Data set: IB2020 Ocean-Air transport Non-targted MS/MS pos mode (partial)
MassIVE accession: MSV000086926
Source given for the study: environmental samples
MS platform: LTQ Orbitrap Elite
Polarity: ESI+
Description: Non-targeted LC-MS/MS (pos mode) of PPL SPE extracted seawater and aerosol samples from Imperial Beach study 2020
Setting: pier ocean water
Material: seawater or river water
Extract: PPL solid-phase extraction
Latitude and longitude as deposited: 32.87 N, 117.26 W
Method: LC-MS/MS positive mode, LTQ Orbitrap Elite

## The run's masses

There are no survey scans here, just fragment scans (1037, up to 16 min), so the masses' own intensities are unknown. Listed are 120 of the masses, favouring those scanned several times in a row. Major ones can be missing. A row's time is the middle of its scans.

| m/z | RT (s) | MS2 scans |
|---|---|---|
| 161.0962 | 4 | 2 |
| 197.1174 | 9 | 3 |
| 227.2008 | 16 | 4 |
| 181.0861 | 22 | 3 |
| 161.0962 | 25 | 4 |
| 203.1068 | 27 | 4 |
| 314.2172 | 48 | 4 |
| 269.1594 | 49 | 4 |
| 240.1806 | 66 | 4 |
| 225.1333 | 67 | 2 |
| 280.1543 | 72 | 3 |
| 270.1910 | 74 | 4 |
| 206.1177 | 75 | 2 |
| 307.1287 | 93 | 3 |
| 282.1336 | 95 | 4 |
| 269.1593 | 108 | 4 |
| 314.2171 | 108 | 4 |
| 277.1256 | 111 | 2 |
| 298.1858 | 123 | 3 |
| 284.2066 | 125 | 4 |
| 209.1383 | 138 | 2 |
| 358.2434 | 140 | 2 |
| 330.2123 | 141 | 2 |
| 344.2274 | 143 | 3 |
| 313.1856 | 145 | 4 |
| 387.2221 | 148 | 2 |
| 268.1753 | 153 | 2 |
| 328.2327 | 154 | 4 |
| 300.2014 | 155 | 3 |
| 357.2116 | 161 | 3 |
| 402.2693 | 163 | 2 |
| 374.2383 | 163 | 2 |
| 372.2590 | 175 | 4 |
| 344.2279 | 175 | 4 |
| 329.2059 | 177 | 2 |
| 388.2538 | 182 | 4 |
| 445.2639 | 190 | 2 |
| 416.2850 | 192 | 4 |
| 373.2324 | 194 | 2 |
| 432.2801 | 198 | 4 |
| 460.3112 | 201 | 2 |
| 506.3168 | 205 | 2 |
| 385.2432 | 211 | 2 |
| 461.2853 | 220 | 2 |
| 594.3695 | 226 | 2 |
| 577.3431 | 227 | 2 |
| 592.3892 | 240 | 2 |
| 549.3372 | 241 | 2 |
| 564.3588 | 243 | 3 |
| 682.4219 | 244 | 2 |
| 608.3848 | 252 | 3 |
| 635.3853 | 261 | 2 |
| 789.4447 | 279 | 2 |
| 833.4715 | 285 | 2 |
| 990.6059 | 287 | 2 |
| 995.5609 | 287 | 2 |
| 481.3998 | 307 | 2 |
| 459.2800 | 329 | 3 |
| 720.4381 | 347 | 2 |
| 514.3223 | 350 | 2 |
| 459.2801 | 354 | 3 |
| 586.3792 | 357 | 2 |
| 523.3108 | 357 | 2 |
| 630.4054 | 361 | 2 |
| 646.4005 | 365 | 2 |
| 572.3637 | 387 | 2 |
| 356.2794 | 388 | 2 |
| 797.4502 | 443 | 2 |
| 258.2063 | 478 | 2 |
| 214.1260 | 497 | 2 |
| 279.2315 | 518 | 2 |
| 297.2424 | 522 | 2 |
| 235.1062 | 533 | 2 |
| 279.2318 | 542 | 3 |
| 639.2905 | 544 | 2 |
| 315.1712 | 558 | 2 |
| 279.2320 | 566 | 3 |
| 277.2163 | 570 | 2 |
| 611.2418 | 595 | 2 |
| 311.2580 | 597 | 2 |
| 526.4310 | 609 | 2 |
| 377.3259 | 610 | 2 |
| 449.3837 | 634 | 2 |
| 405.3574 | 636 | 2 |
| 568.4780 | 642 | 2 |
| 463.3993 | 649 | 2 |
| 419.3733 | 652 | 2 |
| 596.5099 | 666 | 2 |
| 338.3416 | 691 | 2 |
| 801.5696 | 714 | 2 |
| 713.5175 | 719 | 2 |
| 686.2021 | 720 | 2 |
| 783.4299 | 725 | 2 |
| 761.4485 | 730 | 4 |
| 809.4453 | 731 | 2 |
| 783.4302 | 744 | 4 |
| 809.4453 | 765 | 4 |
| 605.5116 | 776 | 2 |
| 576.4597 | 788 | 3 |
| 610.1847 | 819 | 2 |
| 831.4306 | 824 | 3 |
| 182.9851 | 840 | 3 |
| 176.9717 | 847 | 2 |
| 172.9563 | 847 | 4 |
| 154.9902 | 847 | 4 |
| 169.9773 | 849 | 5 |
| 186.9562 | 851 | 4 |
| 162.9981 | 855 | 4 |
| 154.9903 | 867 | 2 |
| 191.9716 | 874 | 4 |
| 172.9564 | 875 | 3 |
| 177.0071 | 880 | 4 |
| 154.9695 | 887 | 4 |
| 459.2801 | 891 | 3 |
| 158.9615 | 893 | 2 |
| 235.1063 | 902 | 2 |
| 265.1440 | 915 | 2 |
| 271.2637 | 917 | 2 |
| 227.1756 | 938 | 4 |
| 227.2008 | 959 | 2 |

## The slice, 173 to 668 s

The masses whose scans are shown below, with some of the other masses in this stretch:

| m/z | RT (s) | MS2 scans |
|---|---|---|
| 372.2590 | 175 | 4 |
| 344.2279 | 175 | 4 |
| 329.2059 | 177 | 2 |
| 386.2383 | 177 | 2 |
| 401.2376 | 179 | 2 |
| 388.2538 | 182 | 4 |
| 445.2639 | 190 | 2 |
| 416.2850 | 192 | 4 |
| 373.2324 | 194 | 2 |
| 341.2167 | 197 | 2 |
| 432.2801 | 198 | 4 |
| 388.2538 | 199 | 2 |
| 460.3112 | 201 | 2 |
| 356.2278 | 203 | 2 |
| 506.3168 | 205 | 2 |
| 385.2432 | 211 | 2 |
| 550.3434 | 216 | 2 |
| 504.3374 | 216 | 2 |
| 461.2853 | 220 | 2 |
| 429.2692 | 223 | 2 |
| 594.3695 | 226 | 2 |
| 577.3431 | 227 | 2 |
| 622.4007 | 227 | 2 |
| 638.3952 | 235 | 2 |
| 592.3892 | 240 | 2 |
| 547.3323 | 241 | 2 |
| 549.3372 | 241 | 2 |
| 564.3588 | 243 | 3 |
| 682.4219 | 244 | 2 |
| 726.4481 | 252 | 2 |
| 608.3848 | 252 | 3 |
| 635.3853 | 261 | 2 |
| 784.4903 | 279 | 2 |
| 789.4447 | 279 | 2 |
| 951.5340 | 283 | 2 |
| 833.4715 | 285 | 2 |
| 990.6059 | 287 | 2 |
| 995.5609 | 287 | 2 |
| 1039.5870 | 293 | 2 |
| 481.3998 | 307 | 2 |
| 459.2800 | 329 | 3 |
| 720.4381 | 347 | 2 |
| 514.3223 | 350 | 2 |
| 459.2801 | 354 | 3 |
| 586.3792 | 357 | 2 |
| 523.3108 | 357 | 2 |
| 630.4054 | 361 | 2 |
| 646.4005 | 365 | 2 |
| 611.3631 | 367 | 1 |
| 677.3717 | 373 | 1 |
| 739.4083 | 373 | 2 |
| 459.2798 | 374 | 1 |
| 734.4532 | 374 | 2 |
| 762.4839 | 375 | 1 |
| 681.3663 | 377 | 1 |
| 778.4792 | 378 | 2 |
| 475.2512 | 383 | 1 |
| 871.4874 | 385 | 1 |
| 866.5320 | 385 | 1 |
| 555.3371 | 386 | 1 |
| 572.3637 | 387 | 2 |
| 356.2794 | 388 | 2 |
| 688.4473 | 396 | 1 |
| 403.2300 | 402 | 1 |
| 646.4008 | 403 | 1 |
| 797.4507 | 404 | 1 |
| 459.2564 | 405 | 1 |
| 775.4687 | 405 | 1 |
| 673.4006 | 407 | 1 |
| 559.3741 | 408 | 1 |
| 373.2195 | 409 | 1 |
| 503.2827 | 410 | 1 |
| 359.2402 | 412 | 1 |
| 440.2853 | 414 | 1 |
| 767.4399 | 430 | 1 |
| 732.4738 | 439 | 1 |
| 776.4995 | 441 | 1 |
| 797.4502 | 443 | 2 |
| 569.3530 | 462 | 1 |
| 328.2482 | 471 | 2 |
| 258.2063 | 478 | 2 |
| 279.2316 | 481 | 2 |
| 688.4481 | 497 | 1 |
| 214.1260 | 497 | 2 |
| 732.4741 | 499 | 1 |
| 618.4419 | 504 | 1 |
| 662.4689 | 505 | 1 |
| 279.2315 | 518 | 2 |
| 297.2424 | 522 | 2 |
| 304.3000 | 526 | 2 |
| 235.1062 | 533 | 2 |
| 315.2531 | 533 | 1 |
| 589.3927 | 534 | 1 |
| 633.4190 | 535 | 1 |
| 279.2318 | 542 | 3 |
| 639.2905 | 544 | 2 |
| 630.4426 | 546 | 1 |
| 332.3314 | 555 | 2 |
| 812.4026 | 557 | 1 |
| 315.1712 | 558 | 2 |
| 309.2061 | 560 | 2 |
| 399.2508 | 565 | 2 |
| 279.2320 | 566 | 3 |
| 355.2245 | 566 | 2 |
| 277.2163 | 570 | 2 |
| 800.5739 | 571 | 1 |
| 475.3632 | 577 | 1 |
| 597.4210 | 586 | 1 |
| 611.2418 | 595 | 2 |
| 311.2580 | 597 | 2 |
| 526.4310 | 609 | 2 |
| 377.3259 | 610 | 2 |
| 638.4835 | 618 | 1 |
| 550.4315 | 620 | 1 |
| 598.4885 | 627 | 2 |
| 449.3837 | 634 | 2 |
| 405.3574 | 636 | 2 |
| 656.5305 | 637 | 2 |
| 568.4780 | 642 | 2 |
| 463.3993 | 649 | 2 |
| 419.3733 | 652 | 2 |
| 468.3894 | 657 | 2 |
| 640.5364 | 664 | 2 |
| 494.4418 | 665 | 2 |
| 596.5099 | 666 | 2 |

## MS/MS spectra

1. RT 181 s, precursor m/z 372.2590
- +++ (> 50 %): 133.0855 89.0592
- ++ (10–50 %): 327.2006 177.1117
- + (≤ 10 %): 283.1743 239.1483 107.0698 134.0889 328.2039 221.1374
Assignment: C16H38NO8+; most likely C16H34O8 as [M+NH4]+. No structure assigned.
Assigned peaks:
m/z 327.2006 C14H31O8+ (C2H7N lost)
m/z 283.1743 C12H27O7+ (C4H11NO lost)
m/z 239.1483 C10H23O6+
m/z 177.1117 C8H17O4+
m/z 107.0698 C4H11O3+
m/z 89.0592 C4H9O2+
Possible structures for C16H34O8 [M+NH4]+ (probability):
0.20 CCOCCOCCOCCOCCOCCOCCOCCO
0.80 not listed

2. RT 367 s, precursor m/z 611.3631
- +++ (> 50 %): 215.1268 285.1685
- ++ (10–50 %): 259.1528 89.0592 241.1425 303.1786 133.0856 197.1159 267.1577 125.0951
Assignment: Ion formula probably C29H55O13+.
Assigned peaks:
m/z 303.1786 C15H27O6+
m/z 285.1685 C15H25O5+
m/z 267.1577 C15H23O4+
m/z 259.1528 C13H23O5+
m/z 241.1425 C13H21O4+
m/z 215.1268 C11H19O4+
m/z 197.1159 C11H17O3+
m/z 125.0951 C8H13O+
m/z 89.0592 C4H9O2+

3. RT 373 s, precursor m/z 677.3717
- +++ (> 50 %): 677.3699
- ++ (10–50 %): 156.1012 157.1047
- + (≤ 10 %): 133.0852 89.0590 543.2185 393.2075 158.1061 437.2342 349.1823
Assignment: Small ions: 156.1012 C8H14NO2+, 89.0590 C4H9O2+. Commonly read as 89.0590 (polyethylene glycol unit), though other structures fit. No confident formula. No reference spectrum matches.

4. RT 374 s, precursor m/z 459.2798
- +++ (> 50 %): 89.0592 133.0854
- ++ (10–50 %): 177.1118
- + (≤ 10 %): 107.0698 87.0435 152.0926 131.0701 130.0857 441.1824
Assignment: [M+H]+ of C20H42O11; probably decaethylene glycol, OCCOCCOCCOCCOCCOCCOCCOCCOCCOCCO or a near isomer. Class: Organooxygen compounds.
Assigned peaks:
m/z 177.1118 C8H17O4+
m/z 107.0698 C4H11O3+
m/z 89.0592 C4H9O2+
m/z 87.0435 C4H7O2+
Possible structures for C20H42O11 [M+H]+ (probability):
0.45 decaethylene glycol, OCCOCCOCCOCCOCCOCCOCCOCCOCCOCCO
0.55 not listed

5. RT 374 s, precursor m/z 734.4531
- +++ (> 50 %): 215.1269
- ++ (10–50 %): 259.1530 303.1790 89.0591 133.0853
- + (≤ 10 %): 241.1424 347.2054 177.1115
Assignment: C33H68NO16+; most likely C33H64O16 as [M+NH4]+. No structure assigned.
Assigned peaks:
m/z 347.2054 C17H31O7+
m/z 303.1790 C15H27O6+
m/z 259.1530 C13H23O5+
m/z 241.1424 C13H21O4+
m/z 215.1269 C11H19O4+
m/z 89.0591 C4H9O2+

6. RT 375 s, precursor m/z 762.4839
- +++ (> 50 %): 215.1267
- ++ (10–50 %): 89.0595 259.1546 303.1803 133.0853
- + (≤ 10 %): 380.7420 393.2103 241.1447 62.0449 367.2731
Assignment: C35H72NO16+; most likely C35H68O16 as [M+NH4]+. No structure assigned.
Assigned peaks:
m/z 393.2103 C18H33O9+
m/z 215.1267 C11H19O4+
m/z 89.0595 C4H9O2+

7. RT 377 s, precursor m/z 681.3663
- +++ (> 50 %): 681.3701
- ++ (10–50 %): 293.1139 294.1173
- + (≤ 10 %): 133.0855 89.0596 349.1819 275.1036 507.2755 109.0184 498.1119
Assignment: Small ions: 89.0596 C4H9O2+. Commonly read as 89.0596 (polyethylene glycol unit), though other structures fit. No confident formula. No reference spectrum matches.

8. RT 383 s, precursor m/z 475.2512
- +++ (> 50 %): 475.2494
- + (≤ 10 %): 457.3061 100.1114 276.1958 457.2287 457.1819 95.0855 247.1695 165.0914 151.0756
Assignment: Small ions: 100.1114 C6H14N+, 95.0855 C7H11+. No confident formula. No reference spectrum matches.

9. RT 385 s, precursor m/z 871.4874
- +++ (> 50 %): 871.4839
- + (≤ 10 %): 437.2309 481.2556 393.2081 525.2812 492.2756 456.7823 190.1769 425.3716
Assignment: The ion is C39H76NaO19+. Another ion of the same compound would help confirm this.

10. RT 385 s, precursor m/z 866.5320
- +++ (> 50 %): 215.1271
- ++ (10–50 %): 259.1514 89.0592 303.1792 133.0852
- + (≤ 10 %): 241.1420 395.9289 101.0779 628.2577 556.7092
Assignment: Small ions: 89.0592 C4H9O2+. Commonly read as 89.0592 (polyethylene glycol unit), though other structures fit. No confident formula. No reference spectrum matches.

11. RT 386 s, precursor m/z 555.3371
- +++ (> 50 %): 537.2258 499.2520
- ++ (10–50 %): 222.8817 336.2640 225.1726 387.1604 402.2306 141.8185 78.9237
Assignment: The ion is C26H51O12+. This scan alone may not settle the call.

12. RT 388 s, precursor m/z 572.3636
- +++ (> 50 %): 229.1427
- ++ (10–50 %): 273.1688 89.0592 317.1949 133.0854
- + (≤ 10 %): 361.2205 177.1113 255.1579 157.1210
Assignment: [M+NH4]+ of C26H50O12; best candidate, uncertain: O=C(CCCCCCCCC(=O)OCCOCCOCCOCCO)OCCOCCOCCOCCO.
Assigned peaks:
m/z 273.1688 C14H25O5+
m/z 229.1427 C12H21O4+
m/z 89.0592 C4H9O2+
Possible structures for C26H50O12 [M+NH4]+ (probability):
0.67 O=C(CCCCCCCCC(=O)OCCOCCOCCOCCO)OCCOCCOCCOCCO
0.33 not listed

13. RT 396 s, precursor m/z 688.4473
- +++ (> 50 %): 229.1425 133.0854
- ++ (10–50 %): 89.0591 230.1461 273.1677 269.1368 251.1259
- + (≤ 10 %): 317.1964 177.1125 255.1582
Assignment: Ion formula probably C32H66NO14+.
Assigned peaks:
m/z 273.1677 C14H25O5+
m/z 269.1368 C14H21O5+
m/z 255.1582 C14H23O4+
m/z 251.1259 C14H19O4+
m/z 229.1425 C12H21O4+
m/z 89.0591 C4H9O2+

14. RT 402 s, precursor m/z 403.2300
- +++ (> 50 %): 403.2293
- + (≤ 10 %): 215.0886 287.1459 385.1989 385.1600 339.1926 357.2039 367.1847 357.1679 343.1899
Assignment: No confident formula. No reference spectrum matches.

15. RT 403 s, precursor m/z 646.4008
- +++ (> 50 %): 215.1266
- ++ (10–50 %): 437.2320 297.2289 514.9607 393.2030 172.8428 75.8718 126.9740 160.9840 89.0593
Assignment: The ion is C29H60NO14+. This scan alone may not settle the call.

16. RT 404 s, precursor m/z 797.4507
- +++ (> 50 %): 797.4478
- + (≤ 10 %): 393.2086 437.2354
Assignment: C36H70NaO17+; most likely C36H70O17 as [M+Na]+. No structure assigned. Another ion of the same compound would help confirm this.
Assigned peaks:
m/z 797.4478 precursor
m/z 437.2354 C20H37O10+
m/z 393.2086 C16H34NaO9+

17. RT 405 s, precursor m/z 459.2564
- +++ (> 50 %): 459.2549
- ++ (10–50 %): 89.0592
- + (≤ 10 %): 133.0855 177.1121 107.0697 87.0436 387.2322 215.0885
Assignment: Formula candidates: C21H40NaO9+ 0.56. Top candidate: [M+Na]+ of C21H40O9. Assuming C21H40NaO9+: fragments: 215.0885 C8H16NaO5+, 177.1121 C8H17O4+, 107.0697 C4H11O3+, 89.0592 C4H9O2+, 87.0436 C4H7O2+. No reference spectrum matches.

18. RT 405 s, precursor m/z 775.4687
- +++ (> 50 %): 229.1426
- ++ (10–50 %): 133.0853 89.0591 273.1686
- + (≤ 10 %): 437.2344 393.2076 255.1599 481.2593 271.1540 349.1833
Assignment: Comes out with scan 16, and together they fit one molecule, C36H70O17, as [M+Na]+ there and [M+H]+ here. That would make the ion C36H71O17+.
Assigned peaks:
m/z 349.1833 C16H29O8+
m/z 273.1686 C14H25O5+
m/z 229.1426 C12H21O4+
m/z 89.0591 C4H9O2+
Possible structures for C36H70O17 [M+H]+ (probability):
0.11 O=C(O)CCCCCCCCC(=O)OCCOCCOCCOCCOCCOCCOCCOCCOCCOCCOCCOCCOCCO (in silico)
0.03 O=C(CCCCCCCCC(=O)OCCOCCOCCOCCOCCOCCOCCO)OCCOCCOCCOCCOCCOCCO (in silico)
0.86 not listed

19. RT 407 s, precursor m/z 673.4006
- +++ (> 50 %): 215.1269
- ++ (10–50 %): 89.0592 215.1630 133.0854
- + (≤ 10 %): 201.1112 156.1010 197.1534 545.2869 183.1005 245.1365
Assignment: Ion formula probably C31H61O15+. Another ion of the same compound would help confirm this.
Assigned peaks:
m/z 215.1630 C12H23O3+
m/z 215.1269 C11H19O4+
m/z 201.1112 C10H17O4+
m/z 197.1534 C12H21O2+
m/z 89.0592 C4H9O2+

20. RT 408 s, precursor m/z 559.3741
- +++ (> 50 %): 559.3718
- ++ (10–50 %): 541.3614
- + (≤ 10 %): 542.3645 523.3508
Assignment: Ion formula probably C32H51N2O6+.
Assigned peaks:
m/z 559.3718 precursor
m/z 541.3614 C32H49N2O5+ (H2O lost)
Possible structures for C32H50N2O6 [M+H]+ (probability):
0.12 CC1CC(C)CC(C)C(O)C(C#N)=CC=CCC(C2CCCC2C(=O)N2CCOCC2)OC(=O)CC(O)C(C)C1
0.04 CC1(C)CC(C(CC(=O)O)NC(=O)CON=C2C=C3CCC4C(CCC5(C)C4CCC5(C)O)C3(C)CC2)CCO1
0.84 not listed

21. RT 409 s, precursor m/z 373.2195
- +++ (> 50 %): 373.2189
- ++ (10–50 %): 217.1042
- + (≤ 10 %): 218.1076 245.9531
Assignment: C17H34NaO7+; most likely C17H34O7 as [M+Na]+. No structure assigned. This scan alone may not settle the call.
Assigned peaks:
m/z 373.2189 precursor
m/z 217.1042 C8H18NaO5+

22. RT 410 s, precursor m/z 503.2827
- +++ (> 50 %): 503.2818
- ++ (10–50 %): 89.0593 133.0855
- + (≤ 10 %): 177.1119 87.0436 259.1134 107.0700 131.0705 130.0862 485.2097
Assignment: C23H44NaO10+; most likely C23H44O10 as [M+Na]+. No structure assigned. Another ion of the same compound would help confirm this.
Assigned peaks:
m/z 503.2818 precursor
m/z 259.1134 C10H20NaO6+
m/z 177.1119 C8H17O4+
m/z 107.0700 C4H11O3+
m/z 89.0593 C4H9O2+
m/z 87.0436 C4H7O2+

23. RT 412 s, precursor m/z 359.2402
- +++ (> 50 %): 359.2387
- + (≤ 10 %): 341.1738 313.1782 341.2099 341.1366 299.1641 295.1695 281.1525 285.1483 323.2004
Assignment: No confident formula. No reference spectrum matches.

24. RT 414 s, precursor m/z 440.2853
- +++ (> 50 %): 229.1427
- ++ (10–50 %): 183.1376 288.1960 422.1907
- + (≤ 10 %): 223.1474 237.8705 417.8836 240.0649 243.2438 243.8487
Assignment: Formula candidates: C20H42NO9+ 0.27. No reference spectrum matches.

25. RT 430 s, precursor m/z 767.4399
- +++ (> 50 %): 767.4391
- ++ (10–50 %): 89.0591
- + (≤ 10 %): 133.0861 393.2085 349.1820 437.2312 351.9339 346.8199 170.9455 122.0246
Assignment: C35H68NaO16+; most likely C35H68O16 as [M+Na]+. No structure assigned. Another ion of the same compound would help confirm this.
Assigned peaks:
m/z 767.4391 precursor
m/z 393.2085 C16H34NaO9+
m/z 349.1820 C14H30NaO8+
m/z 89.0591 C4H9O2+

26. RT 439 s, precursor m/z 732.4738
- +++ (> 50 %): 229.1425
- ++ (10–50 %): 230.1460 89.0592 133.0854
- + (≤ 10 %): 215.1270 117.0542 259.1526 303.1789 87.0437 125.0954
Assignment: Small ions: 89.0592 C4H9O2+. No confident formula. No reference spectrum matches.

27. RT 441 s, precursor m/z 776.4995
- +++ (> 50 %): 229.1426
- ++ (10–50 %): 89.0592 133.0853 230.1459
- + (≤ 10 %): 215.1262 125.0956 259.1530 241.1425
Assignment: Small ions: 89.0592 C4H9O2+. No confident formula. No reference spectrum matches.

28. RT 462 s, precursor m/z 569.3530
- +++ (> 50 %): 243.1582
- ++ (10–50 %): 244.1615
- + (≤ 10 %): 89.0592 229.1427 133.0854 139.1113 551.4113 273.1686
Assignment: Ion formula probably C27H53O12+.
Assigned peaks:
m/z 243.1582 C13H23O4+
m/z 229.1427 C12H21O4+
m/z 89.0592 C4H9O2+
Possible structures for C27H52O12 [M+H]+ (probability):
0.10 COC(=O)CCCCCCCCC(=O)OCCOCCOCCOCCOCCOCCOCCOCCO (in silico)
0.90 not listed

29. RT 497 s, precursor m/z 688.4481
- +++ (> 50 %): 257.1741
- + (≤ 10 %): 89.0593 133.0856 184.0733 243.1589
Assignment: Small ions: 89.0593 C4H9O2+. No confident formula. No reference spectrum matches.

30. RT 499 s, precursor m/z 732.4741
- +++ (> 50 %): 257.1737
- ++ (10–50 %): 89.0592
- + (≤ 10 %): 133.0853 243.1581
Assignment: Small ions: 89.0592 C4H9O2+. No confident formula. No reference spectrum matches.

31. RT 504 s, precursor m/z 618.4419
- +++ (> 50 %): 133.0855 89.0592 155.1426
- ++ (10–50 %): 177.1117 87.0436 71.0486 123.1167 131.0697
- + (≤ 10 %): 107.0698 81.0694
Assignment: C29H64NO12+; most likely C29H60O12 as [M+NH4]+. No structure assigned.
Assigned peaks:
m/z 177.1117 C8H17O4+
m/z 155.1426 C10H19O+
m/z 131.0697 C6H11O3+
m/z 123.1167 C9H15+
m/z 107.0698 C4H11O3+
m/z 89.0592 C4H9O2+
m/z 87.0436 C4H7O2+
m/z 81.0694 C6H9+
m/z 71.0486 C4H7O+
Possible structures for C29H60O12 [M+NH4]+ (probability):
0.10 CC(CO)OCC(C)OCC(C)OCC(C)OCC(C)OCC(C)OCC(C)OCCOCCOCCOCCO (in silico)
0.90 not listed

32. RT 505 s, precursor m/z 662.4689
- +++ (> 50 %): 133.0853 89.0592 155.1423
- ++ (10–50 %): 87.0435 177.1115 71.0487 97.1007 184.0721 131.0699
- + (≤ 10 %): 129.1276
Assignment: Ion formula probably C31H68NO13+.
Assigned peaks:
m/z 177.1115 C8H17O4+
m/z 155.1423 C10H19O+
m/z 131.0699 C6H11O3+
m/z 129.1276 C8H17O+
m/z 97.1007 C7H13+
m/z 89.0592 C4H9O2+
m/z 87.0435 C4H7O2+
m/z 71.0487 C4H7O+
Possible structures for C31H64O13 [M+NH4]+ (probability):
0.19 CCCCCCCOCCOCCOCCOCCOCCOCCOCCOCCOCCOCCOCCOCCO
0.07 CC(CO)OCC(C)OCC(C)OCC(C)OCC(C)OCC(C)OCC(C)OCCOCCOCCOCCOCCO (in silico)
0.74 not listed

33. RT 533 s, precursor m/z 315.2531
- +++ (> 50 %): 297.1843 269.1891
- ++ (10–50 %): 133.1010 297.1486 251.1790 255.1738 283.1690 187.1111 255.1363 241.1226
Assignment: Ion formula probably C18H35O4+.

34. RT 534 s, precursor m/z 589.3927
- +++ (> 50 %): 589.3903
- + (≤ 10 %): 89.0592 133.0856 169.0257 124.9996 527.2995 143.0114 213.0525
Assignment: Small ions: 89.0592 C4H9O2+. Commonly read as 89.0592 (polyethylene glycol unit), though other structures fit. No confident formula. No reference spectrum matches.

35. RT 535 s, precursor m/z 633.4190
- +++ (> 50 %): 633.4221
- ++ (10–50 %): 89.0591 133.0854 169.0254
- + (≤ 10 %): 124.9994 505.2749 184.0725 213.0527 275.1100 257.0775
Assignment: Small ions: 89.0591 C4H9O2+. Commonly read as 89.0591 (polyethylene glycol unit), though other structures fit. No confident formula. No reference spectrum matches.

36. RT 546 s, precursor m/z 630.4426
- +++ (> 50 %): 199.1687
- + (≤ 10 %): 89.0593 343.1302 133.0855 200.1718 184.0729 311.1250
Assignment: [M+NH4]+ of C30H60O12, probably CCCCCCCCCC(=O)OCCOCCOCCOCCOCCOCCOCCOCCOCCOCCO.
Assigned peaks:
m/z 199.1687 C12H23O2+ (*CCOC(=O)CCCCCCCCC)
m/z 89.0593 C4H9O2+ (*CCOCCO)
Possible structures for C30H60O12 [M+NH4]+ (probability):
0.73 CCCCCCCCCC(=O)OCCOCCOCCOCCOCCOCCOCCOCCOCCOCCO
0.27 not listed

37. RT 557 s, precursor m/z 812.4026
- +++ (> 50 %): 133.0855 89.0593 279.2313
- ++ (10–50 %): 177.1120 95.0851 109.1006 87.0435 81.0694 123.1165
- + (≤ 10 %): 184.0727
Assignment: Small ions: 123.1165 C9H15+, 109.1006 C8H13+, 95.0851 C7H11+, 89.0593 C4H9O2+, 87.0435 C4H7O2+, 81.0694 C6H9+. Commonly read as 89.0593 (polyethylene glycol unit), though other structures fit. No confident formula. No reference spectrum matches.

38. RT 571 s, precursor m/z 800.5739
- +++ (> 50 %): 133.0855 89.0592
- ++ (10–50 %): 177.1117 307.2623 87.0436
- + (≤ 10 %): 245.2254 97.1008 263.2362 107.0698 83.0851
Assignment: Small ions: 107.0698 C4H11O3+, 97.1008 C7H13+, 89.0592 C4H9O2+, 87.0436 C4H7O2+, 83.0851 C6H11+. Commonly read as 89.0592 (polyethylene glycol unit), though other structures fit. No confident formula. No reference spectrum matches.

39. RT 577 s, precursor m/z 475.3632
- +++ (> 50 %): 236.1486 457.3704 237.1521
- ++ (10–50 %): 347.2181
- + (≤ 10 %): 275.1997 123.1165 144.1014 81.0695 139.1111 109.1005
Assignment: Small ions: 144.1014 C7H14NO2+, 139.1111 C9H15O+, 123.1165 C9H15+, 81.0695 C6H9+. No confident formula. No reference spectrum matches.

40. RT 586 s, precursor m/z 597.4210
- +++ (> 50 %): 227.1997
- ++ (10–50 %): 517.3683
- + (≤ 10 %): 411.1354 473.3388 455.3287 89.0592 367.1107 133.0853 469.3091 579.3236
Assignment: C30H61O11+; most likely C30H60O11 as [M+H]+. No structure assigned.
Assigned peaks:
m/z 227.1997 C14H27O2+
m/z 89.0592 C4H9O2+
Possible structures for C30H60O11 [M+H]+ (probability):
0.50 CCCCCCCCCCCC(=O)OCCOCCOCCOCCOCCOCCOCCOCCOCCO
0.50 not listed

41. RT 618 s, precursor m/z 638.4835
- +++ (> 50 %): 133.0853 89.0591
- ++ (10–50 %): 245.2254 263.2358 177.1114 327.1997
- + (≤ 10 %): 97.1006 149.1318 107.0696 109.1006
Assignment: C33H68NO10+; most likely C33H64O10 as [M+NH4]+. No structure assigned.
Assigned peaks:
m/z 327.1997 C14H31O8+
m/z 263.2358 C18H31O+
m/z 245.2254 C18H29+
m/z 177.1114 C8H17O4+
m/z 149.1318 C11H17+
m/z 109.1006 C8H13+
m/z 107.0696 C4H11O3+
m/z 97.1006 C7H13+
m/z 89.0591 C4H9O2+

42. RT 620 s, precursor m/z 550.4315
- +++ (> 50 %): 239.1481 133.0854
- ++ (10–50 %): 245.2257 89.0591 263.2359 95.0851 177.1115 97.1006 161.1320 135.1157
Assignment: C29H60NO8+; most likely C29H56O8 as [M+NH4]+. No structure assigned.
Assigned peaks:
m/z 263.2359 C18H31O+
m/z 245.2257 C18H29+
m/z 239.1481 C10H23O6+
m/z 161.1320 C12H17+
m/z 135.1157 C10H15+
m/z 97.1006 C7H13+
m/z 95.0851 C7H11+

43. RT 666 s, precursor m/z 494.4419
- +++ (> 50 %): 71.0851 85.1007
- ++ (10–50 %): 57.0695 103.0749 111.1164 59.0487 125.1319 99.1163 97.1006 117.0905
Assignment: C27H60NO6+; most likely C27H56O6 as [M+NH4]+. No structure assigned. Class: Organooxygen compounds.
Assigned peaks:
m/z 125.1319 C9H17+
m/z 117.0905 C6H13O2+
m/z 111.1164 C8H15+
m/z 103.0749 C5H11O2+
m/z 99.1163 C7H15+
m/z 97.1006 C7H13+
m/z 85.1007 C6H13+
m/z 71.0851 C5H11+
m/z 59.0487 C3H7O+
m/z 57.0695 C4H9+
Possible structures for C27H56O6 [M+NH4]+ (probability):
0.19 CCCCCCCCCCCCOCC(C)OCC(C)OCC(C)OCC(C)OCC(C)O (in silico)
0.12 CCCCCCCCCCCCOC(C)COC(C)COC(C)COC(C)COC(C)CO
0.69 not listed

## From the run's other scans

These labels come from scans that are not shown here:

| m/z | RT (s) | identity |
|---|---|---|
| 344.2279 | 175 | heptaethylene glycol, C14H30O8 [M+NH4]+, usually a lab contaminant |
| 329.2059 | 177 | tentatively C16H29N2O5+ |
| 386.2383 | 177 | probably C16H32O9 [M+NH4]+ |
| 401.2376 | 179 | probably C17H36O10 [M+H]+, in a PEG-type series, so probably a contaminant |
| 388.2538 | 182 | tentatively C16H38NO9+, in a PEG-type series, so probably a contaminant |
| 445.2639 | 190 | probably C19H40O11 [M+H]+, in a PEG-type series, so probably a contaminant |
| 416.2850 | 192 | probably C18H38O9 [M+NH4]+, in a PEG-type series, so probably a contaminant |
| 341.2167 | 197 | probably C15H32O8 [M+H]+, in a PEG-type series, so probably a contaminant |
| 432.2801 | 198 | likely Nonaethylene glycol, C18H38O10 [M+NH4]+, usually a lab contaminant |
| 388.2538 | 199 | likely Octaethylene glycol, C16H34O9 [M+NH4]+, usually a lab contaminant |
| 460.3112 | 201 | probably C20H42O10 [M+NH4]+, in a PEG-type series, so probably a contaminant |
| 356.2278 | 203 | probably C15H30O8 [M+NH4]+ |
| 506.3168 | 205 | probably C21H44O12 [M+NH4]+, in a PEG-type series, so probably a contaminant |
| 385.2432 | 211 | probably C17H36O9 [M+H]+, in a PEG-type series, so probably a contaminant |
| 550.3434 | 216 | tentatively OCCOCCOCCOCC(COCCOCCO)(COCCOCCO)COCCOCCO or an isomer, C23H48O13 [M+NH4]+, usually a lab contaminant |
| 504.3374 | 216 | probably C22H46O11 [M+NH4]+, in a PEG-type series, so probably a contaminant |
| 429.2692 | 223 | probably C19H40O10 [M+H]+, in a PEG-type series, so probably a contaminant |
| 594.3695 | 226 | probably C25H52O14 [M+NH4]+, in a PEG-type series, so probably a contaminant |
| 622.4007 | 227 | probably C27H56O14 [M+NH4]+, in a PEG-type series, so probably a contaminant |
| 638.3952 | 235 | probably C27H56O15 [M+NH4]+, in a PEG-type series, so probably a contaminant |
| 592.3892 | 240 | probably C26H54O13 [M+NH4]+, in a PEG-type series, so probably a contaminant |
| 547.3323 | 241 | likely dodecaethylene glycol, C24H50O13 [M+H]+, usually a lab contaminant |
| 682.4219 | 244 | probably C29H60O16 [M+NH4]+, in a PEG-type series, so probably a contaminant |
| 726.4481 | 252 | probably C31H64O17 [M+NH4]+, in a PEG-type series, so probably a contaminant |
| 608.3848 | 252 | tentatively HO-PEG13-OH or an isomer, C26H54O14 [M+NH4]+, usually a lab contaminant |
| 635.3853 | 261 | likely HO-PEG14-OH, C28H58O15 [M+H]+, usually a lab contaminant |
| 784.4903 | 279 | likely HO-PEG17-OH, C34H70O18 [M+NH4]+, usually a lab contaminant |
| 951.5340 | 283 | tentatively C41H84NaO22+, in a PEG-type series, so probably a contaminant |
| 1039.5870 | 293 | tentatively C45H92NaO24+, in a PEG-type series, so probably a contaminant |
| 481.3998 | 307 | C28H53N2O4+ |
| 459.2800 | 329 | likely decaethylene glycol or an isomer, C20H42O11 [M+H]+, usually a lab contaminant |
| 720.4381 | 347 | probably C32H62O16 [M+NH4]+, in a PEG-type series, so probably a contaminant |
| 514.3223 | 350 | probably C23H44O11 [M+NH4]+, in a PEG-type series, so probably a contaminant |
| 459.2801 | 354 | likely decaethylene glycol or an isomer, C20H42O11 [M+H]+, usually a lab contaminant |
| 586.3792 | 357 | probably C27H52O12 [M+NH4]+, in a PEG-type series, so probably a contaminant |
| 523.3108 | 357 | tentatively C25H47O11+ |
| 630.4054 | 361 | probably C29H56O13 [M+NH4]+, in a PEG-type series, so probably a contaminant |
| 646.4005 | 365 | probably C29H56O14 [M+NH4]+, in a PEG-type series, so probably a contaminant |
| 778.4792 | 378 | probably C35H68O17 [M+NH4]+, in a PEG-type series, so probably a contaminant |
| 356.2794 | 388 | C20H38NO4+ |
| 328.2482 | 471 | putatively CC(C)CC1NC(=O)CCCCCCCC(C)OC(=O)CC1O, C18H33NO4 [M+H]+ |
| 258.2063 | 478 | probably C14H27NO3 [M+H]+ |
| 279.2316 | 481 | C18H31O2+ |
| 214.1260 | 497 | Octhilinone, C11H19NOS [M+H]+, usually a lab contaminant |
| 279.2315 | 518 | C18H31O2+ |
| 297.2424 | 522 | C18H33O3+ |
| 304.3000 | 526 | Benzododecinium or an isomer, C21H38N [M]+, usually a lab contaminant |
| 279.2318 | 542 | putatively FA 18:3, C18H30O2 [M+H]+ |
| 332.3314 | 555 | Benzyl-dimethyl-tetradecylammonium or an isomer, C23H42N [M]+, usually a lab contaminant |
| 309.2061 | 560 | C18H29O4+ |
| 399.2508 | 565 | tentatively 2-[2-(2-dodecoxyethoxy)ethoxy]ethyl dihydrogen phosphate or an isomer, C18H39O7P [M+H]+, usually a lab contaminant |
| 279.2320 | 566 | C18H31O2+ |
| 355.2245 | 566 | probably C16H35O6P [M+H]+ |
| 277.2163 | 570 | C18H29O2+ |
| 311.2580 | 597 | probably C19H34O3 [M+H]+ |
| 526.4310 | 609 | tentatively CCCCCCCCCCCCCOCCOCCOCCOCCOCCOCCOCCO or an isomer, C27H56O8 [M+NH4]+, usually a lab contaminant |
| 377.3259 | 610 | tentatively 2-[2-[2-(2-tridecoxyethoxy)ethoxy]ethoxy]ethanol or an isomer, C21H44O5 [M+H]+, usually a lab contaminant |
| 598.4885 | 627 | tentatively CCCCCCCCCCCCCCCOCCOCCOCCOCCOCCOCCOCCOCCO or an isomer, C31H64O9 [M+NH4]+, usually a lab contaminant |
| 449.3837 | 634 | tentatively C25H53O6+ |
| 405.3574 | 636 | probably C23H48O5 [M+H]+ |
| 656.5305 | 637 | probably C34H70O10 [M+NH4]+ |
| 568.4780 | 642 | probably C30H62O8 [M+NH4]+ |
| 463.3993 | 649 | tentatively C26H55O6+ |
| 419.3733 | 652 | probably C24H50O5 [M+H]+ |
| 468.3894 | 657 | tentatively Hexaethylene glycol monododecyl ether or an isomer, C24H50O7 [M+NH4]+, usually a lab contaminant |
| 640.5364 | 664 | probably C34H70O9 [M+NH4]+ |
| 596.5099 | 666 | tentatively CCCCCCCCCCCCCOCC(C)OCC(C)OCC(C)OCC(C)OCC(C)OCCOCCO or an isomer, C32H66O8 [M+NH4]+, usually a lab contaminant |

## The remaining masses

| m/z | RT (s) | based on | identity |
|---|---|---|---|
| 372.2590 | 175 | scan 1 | probably C16H34O8 [M+NH4]+, in a PEG-type series, so probably a contaminant |
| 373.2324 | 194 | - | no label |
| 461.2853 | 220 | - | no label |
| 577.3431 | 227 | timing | probably [M+H]+ of the molecule that gives 594.3695 (C25H52O14), in a PEG-type series, so probably a contaminant |
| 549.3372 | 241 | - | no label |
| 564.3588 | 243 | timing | probably [M+NH4]+ of the molecule that gives 547.3323 (likely dodecaethylene glycol), usually a lab contaminant |
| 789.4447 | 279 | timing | probably [M+Na]+ of the molecule that gives 784.4903 (likely HO-PEG17-OH), usually a lab contaminant |
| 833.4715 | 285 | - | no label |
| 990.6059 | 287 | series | likely an ethoxylated polymer, in a series 44.026 Da apart in neutral mass |
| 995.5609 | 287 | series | likely an ethoxylated polymer, in a series 44.026 Da apart in neutral mass |
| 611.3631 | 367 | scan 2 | tentatively C29H55O13+ |
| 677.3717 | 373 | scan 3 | no label |
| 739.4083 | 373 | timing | probably [M+Na]+ of the molecule that gives 734.4532 (C33H64O16), in a PEG-type series, so probably a contaminant |
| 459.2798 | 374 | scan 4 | likely decaethylene glycol or an isomer, C20H42O11 [M+H]+, usually a lab contaminant |
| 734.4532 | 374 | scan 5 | probably C33H64O16 [M+NH4]+, in a PEG-type series, so probably a contaminant |
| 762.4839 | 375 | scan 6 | probably C35H68O16 [M+NH4]+, in a PEG-type series, so probably a contaminant |
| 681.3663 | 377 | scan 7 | no label |
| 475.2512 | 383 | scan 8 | no label |
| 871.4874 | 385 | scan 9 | probably C39H76NaO19+, in a PEG-type series, so probably a contaminant |
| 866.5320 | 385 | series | likely an ethoxylated polymer, in a series 44.026 Da apart in neutral mass |
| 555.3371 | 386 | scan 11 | probably C26H51O12+ |
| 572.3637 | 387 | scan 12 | tentatively O=C(CCCCCCCCC(=O)OCCOCCOCCOCCO)OCCOCCOCCOCCO, C26H50O12 [M+NH4]+, usually a lab contaminant |
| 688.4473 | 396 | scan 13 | tentatively C32H66NO14+ |
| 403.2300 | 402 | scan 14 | no label |
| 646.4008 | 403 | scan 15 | probably C29H60NO14+, in a PEG-type series, so probably a contaminant |
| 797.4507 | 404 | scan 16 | probably C36H70O17 [M+Na]+ |
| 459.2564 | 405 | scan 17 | no label |
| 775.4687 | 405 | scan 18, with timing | probably [M+H]+ of the molecule that gives 797.4507 (C36H70O17) |
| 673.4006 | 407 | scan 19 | tentatively C31H61O15+ |
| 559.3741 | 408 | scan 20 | tentatively C32H51N2O6+ |
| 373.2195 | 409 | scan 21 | probably C17H34O7 [M+Na]+ |
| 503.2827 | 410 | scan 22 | probably C23H44O10 [M+Na]+ |
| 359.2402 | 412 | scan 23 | no label |
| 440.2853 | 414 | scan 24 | no label |
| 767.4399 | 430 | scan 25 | probably C35H68O16 [M+Na]+ |
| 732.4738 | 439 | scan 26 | no label |
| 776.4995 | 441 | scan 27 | no label |
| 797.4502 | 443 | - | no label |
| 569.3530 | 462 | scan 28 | tentatively C27H53O12+ |
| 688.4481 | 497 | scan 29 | no label |
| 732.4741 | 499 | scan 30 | no label |
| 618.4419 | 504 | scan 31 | probably C29H60O12 [M+NH4]+ |
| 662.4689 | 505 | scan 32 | tentatively C31H68NO13+ |
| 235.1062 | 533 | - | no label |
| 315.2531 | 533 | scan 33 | tentatively C18H35O4+ |
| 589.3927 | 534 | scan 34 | no label |
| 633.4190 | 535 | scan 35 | no label |
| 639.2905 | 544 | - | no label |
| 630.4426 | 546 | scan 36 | likely CCCCCCCCCC(=O)OCCOCCOCCOCCOCCOCCOCCOCCOCCOCCO, C30H60O12 [M+NH4]+, usually a lab contaminant |
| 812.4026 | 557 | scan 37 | no label |
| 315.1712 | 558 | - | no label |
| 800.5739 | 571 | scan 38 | no label |
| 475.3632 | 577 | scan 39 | no label |
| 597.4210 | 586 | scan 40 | probably C30H60O11 [M+H]+ |
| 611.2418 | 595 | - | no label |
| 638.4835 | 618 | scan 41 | probably C33H64O10 [M+NH4]+ |
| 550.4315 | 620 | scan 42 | probably C29H56O8 [M+NH4]+ |
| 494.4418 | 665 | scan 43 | probably C27H56O6 [M+NH4]+ |

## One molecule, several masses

- At 226 s, 2 masses probably come from one molecule, C25H52O14, in a PEG-type series, so probably a contaminant: 594.3695 [M+NH4]+ and 577.3431 [M+H]+.
- At 241 s, 2 masses probably come from one molecule, likely dodecaethylene glycol (C24H50O13), usually a lab contaminant: 547.3323 [M+H]+ and 564.3588 [M+NH4]+.
- At 279 s, 2 masses probably come from one molecule, likely HO-PEG17-OH (C34H70O18), usually a lab contaminant: 784.4903 [M+NH4]+ and 789.4447 [M+Na]+.
- At 374 s, 2 masses probably come from one molecule, C33H64O16, in a PEG-type series, so probably a contaminant: 734.4532 [M+NH4]+ and 739.4083 [M+Na]+.
- At 404 s, 2 masses probably come from one molecule, C36H70O17: 797.4507 [M+Na]+ and 775.4687 [M+H]+.